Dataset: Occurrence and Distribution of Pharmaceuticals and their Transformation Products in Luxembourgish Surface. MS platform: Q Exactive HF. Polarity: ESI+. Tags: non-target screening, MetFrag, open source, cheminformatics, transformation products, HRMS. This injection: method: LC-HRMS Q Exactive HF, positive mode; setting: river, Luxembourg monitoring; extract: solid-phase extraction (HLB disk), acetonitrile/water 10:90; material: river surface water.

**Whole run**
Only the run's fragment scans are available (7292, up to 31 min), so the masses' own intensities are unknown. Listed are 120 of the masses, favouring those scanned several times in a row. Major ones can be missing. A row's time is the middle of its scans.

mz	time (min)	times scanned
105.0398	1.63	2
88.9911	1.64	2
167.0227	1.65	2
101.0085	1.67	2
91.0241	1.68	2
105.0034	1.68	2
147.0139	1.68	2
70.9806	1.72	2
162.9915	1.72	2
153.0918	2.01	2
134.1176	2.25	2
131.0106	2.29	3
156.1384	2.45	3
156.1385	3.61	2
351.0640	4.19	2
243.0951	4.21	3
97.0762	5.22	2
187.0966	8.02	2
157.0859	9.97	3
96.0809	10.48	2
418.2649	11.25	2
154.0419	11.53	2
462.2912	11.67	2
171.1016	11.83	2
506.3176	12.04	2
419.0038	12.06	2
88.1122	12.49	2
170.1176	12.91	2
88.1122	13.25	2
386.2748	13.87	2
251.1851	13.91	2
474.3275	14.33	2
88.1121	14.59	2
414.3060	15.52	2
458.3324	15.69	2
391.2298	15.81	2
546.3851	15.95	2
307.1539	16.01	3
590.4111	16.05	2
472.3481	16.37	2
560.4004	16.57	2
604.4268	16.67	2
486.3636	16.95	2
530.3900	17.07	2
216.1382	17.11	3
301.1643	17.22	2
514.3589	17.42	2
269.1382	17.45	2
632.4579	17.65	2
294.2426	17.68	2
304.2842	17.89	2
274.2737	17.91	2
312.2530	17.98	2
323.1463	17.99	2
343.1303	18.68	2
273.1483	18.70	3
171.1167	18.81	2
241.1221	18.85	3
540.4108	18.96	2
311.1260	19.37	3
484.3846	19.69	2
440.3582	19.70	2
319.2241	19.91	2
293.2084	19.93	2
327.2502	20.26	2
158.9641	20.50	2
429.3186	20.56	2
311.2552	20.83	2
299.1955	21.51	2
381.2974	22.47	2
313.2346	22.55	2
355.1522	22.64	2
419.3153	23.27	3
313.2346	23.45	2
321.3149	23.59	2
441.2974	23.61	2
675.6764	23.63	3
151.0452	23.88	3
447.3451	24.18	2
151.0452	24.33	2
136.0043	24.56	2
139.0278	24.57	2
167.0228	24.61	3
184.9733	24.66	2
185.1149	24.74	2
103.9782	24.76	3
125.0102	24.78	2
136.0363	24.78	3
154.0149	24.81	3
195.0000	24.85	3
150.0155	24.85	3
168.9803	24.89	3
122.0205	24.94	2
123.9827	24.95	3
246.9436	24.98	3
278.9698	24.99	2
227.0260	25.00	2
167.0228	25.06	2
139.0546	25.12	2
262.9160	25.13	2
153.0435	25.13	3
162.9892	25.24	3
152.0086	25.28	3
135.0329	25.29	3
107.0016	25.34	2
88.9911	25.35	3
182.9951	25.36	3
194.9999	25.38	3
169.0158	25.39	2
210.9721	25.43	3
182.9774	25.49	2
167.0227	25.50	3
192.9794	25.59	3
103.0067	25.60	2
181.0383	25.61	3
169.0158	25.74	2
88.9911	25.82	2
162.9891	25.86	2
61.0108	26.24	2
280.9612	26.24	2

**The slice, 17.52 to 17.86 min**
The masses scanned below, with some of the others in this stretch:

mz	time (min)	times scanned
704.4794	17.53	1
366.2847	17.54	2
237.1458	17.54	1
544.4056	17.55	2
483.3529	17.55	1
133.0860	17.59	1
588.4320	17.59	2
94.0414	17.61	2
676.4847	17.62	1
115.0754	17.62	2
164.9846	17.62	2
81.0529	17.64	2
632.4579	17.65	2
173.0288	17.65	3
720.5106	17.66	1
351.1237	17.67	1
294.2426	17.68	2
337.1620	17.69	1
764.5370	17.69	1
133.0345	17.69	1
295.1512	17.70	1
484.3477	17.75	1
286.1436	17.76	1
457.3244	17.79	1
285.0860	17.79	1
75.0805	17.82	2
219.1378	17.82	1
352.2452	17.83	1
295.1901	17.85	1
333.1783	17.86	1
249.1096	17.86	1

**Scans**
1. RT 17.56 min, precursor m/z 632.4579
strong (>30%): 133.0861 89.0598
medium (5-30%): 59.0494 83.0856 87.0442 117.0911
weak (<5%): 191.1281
Ion C30H66NO12+, likely [M+NH4]+ of C30H62O12; structure open. (p = 0.91). Likely class: Organooxygen compounds.
Peak assignments:
191.1281 C9H19O4+
133.0861 C6H13O3+
117.0911 C6H13O2+
89.0598 C4H9O2+
87.0442 C4H7O2+
83.0856 C6H11+
59.0494 C3H7O+
Candidates for C30H62O12 [M+NH4]+, with the chance of each:
OCCCCCCCCCCOCCOCCOCCOCCOCCOCCOCCOCCOCCOCCO (in silico): 0.09
CCCCCCCCC(O)COCCOCCOCCOCCOCCOCCOCCOCCOCCOCCO (in silico): 0.05
none of these: 0.86

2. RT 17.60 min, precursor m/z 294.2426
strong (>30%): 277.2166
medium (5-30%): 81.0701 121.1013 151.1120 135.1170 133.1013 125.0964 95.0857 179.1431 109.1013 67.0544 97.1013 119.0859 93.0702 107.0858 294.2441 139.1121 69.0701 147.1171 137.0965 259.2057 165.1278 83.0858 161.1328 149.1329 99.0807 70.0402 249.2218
Composition C18H32NO2+; not identified further. (p = 0.99).
Peak assignments:
294.2441 precursor
277.2166 C18H29O2+ loss of NH3
259.2057 C18H27O+ loss of H2O + NH3
249.2218 C17H29O+ loss of CH3NO
179.1431 C12H19O+
165.1278 C11H17O+
161.1328 C12H17+
151.1120 C10H15O+
149.1329 C11H17+
147.1171 C11H15+
139.1121 C9H15O+
137.0965 C9H13O+
135.1170 C10H15+
133.1013 C10H13+
125.0964 C8H13O+
121.1013 C9H13+
119.0859 C9H11+
109.1013 C8H13+
107.0858 C8H11+
99.0807 C6H11O+
97.1013 C7H13+
95.0857 C7H11+
93.0702 C7H9+
83.0858 C6H11+
81.0701 C6H9+
69.0701 C5H9+
67.0544 C5H7+

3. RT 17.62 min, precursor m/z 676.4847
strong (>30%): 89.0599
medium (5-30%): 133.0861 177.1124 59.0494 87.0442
[M+NH4]+ of C32H66O13; best candidate, uncertain: CCCCCCCCOCCOCCOCCOCCOCCOCCOCCOCCOCCOCCOCCOCCO. (p = 0.69). Likely class: Organooxygen compounds.
Peak assignments:
177.1124 C8H17O4+
133.0861 C6H13O3+
89.0599 C4H9O2+
87.0442 C4H7O2+
59.0494 C3H7O+
Candidates for C32H66O13 [M+NH4]+, with the chance of each:
CCCCCCCCOCCOCCOCCOCCOCCOCCOCCOCCOCCOCCOCCOCCO: 0.69
none of these: 0.31

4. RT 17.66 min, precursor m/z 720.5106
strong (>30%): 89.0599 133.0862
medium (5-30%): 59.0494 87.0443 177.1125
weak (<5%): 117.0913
Fragments with one fitting formula: 89.0599 C4H9O2+, 87.0443 C4H7O2+, 59.0494 C3H7O+. No formula scored well. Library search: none.

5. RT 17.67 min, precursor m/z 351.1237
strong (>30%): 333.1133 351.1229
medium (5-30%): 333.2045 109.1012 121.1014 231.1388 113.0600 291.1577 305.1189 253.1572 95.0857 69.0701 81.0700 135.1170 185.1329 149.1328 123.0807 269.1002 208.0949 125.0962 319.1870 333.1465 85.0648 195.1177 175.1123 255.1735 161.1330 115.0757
Tentative composition C21H19O5+. (p = 0.83).
Peak assignments:
351.1229 precursor
333.1133 C21H17O4+ loss of H2O
305.1189 C20H17O3+ loss of CH2O2
195.1177 C15H15+
123.0807 C8H11O+
121.1014 C9H13+
115.0757 C6H11O2+
113.0600 C6H9O2+
95.0857 C7H11+
85.0648 C5H9O+
81.0700 C6H9+
69.0701 C5H9+

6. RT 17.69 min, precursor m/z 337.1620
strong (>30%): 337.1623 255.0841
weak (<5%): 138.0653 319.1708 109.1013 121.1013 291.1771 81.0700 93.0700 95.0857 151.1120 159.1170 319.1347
Tentative composition C16H26NaO6+. (p = 0.63).
Peak assignments:
337.1623 precursor
255.0841 C10H16NaO6+ loss of C6H10
159.1170 C12H15+
151.1120 C10H15O+
121.1013 C9H13+
109.1013 C8H13+
95.0857 C7H11+
93.0700 C7H9+
81.0700 C6H9+
Candidates for C16H26O6 [M+Na]+, with the chance of each:
dicyclohexyl (2R,3R)-2,3-dihydroxybutanedioate, O=C(OC1CCCCC1)C(O)C(O)C(=O)OC1CCCCC1: 0.48
none of these: 0.52

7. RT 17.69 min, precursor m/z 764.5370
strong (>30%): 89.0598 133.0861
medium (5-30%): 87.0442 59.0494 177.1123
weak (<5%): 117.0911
Tentative composition C36H78NO15+. (p = 0.65). Likely class: Organooxygen compounds.
Peak assignments:
177.1123 C8H17O4+
133.0861 C6H13O3+
117.0911 C6H13O2+
89.0598 C4H9O2+
87.0442 C4H7O2+
59.0494 C3H7O+
Candidates for C36H74O15 [M+NH4]+, with the chance of each:
CCCCCCCCOCCOCCOCCOCCOCCOCCOCCOCCOCCOCCOCCOCCOCCOCCO: 0.43
none of these: 0.57

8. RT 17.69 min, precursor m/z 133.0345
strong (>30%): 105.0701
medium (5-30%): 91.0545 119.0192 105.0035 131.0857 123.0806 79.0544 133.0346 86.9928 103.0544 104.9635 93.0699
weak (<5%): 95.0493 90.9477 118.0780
Reads as magnesium adduct ion (MgC3H9O4+). A better scan would help confirm this. (p = 0.81)

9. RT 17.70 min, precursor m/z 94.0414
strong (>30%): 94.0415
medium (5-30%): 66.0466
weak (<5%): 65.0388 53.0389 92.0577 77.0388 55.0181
Precursor loses CO to 66.0466. Fragments with one fitting formula: 65.0388 C5H5+, 53.0389 C4H5+. No formula scored well. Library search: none.

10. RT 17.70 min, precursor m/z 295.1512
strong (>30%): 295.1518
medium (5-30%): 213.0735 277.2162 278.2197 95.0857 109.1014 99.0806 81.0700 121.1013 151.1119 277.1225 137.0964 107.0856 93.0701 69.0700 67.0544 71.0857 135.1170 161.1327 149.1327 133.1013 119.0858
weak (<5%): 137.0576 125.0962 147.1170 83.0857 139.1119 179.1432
Tentative composition C14H24NaO5+. This ion alone may not settle the call. (p = 0.55).
Peak assignments:
295.1518 precursor
213.0735 C8H14NaO5+ loss of C6H10
179.1432 C12H19O+
161.1327 C12H17+
151.1119 C10H15O+
149.1327 C11H17+
147.1170 C11H15+
139.1119 C9H15O+
137.0964 C9H13O+
137.0576 C6H10NaO2+
135.1170 C10H15+
133.1013 C10H13+
125.0962 C8H13O+
121.1013 C9H13+
119.0858 C9H11+
109.1014 C8H13+
107.0856 C8H11+
99.0806 C6H11O+
95.0857 C7H11+
93.0701 C7H9+
83.0857 C6H11+
81.0700 C6H9+
71.0857 C5H11+
69.0700 C5H9+
67.0544 C5H7+

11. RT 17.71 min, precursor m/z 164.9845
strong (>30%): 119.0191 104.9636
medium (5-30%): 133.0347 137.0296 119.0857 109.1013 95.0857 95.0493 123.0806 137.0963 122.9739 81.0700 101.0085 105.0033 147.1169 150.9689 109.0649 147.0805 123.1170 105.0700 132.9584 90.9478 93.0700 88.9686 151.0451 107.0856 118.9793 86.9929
Precursor loses C2H2O to 122.9739, C2H4O2 to 104.9636. No formula scored well. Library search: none.

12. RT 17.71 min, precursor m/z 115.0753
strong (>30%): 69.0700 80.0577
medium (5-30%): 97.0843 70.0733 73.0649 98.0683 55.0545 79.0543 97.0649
Ion C6H11O2+, likely [M+H]+ of C6H10O2; structure open. (p = 0.94).
Peak assignments:
97.0649 C6H9O+ loss of H2O
79.0543 C6H7+ loss of 2 H2O
73.0649 C4H9O+ loss of C2H2O
69.0700 C5H9+ loss of CH2O2
55.0545 C4H7+ loss of C2H4O2

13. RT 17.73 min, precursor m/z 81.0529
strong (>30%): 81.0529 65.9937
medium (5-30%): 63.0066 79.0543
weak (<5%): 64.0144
Tentative composition C5H6N+. The selected precursor is its M+1 isotope peak.

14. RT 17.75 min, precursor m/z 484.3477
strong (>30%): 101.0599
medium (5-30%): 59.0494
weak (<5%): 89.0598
Ion C23H50NO9+, likely [M+NH4]+ of C23H46O9; structure open. (p = 0.92).
Peak assignments:
101.0599 C5H9O2+
89.0598 C4H9O2+
59.0494 C3H7O+

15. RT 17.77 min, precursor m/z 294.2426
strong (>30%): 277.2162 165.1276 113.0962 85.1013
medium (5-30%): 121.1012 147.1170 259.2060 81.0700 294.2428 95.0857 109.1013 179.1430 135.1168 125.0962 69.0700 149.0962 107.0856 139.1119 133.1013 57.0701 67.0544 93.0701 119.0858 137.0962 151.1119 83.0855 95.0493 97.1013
Composition C18H32NO2+; not identified further. (p = 1.00).
Peak assignments:
294.2428 precursor
277.2162 C18H29O2+ loss of NH3
259.2060 C18H27O+ loss of H2O + NH3
179.1430 C12H19O+
165.1276 C11H17O+
151.1119 C10H15O+
149.0962 C10H13O+
147.1170 C11H15+
139.1119 C9H15O+
137.0962 C9H13O+
135.1168 C10H15+
133.1013 C10H13+
125.0962 C8H13O+
121.1012 C9H13+
119.0858 C9H11+
113.0962 C7H13O+
109.1013 C8H13+
107.0856 C8H11+
97.1013 C7H13+
95.0857 C7H11+
95.0493 C6H7O+
93.0701 C7H9+
85.1013 C6H13+
83.0855 C6H11+
81.0700 C6H9+
69.0700 C5H9+
67.0544 C5H7+
57.0701 C4H9+

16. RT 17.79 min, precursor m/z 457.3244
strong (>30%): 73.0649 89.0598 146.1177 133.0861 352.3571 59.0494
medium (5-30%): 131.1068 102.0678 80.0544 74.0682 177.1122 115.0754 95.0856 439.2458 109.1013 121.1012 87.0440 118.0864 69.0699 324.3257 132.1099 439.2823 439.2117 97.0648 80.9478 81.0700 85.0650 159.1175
Fragments with one fitting formula: 159.1175 C12H15+, 121.1012 C9H13+, 118.0864 C5H12NO2+, 109.1013 C8H13+, 95.0856 C7H11+, 89.0598 C4H9O2+, 87.0440 C4H7O2+, 85.0650 C5H9O+, 81.0700 C6H9+, 69.0699 C5H9+, 59.0494 C3H7O+. No formula scored well. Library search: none.

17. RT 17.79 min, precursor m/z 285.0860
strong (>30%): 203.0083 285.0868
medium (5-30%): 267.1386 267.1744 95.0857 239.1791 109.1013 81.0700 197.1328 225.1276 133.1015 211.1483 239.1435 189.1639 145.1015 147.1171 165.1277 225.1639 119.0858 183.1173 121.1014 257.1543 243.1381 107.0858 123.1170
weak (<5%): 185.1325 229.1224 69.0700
Fragments with one fitting formula: 133.1015 C10H13+, 121.1014 C9H13+, 119.0858 C9H11+, 107.0858 C8H11+, 95.0857 C7H11+, 81.0700 C6H9+. No formula scored well. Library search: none.

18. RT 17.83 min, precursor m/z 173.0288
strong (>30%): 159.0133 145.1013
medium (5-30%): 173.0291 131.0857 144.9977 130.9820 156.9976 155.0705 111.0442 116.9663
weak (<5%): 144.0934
Precursor loses C2H4 to 144.9977. No formula scored well. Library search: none.

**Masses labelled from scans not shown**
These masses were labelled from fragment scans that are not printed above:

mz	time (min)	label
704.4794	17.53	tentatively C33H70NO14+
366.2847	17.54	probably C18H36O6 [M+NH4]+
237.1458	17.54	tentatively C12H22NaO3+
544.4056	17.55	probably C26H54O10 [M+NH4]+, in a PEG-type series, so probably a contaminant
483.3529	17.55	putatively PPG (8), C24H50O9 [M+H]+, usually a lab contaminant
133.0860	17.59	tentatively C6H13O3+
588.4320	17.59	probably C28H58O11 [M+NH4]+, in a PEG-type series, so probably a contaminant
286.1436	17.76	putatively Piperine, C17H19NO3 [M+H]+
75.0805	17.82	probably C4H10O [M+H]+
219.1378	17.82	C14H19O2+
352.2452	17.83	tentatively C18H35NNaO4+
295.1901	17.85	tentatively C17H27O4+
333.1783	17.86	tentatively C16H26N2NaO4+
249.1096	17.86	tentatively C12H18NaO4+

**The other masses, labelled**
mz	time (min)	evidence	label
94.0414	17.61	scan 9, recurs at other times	not assigned (perhaps background, or a peak's tail)
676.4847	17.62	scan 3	tentatively CCCCCCCCOCCOCCOCCOCCOCCOCCOCCOCCOCCOCCOCCOCCO, C32H66O13 [M+NH4]+, usually a lab contaminant
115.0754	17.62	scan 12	probably C6H10O2 [M+H]+
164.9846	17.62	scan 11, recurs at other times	not assigned (perhaps background, or a peak's tail)
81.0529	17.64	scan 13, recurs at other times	perhaps an isotope peak of C5H6N+ (perhaps background, or a peak's tail)
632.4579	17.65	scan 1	probably C30H62O12 [M+NH4]+, in a PEG-type series, so probably a contaminant
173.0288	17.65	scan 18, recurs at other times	not assigned (perhaps background, or a peak's tail)
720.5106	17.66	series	likely a PEG-type polymer or detergent, in a series 44.026 Da apart in neutral mass
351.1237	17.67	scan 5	tentatively C21H19O5+
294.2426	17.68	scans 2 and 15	C18H32NO2+
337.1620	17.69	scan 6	tentatively C16H26NaO6+
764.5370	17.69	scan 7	tentatively C36H78NO15+, in a PEG-type series, so probably a contaminant
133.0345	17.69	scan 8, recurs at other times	probably a magnesium adduct ion (perhaps background, or a peak's tail)
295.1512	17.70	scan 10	tentatively C14H24NaO5+
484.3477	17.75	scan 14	probably C23H46O9 [M+NH4]+
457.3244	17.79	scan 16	not assigned
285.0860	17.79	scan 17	not assigned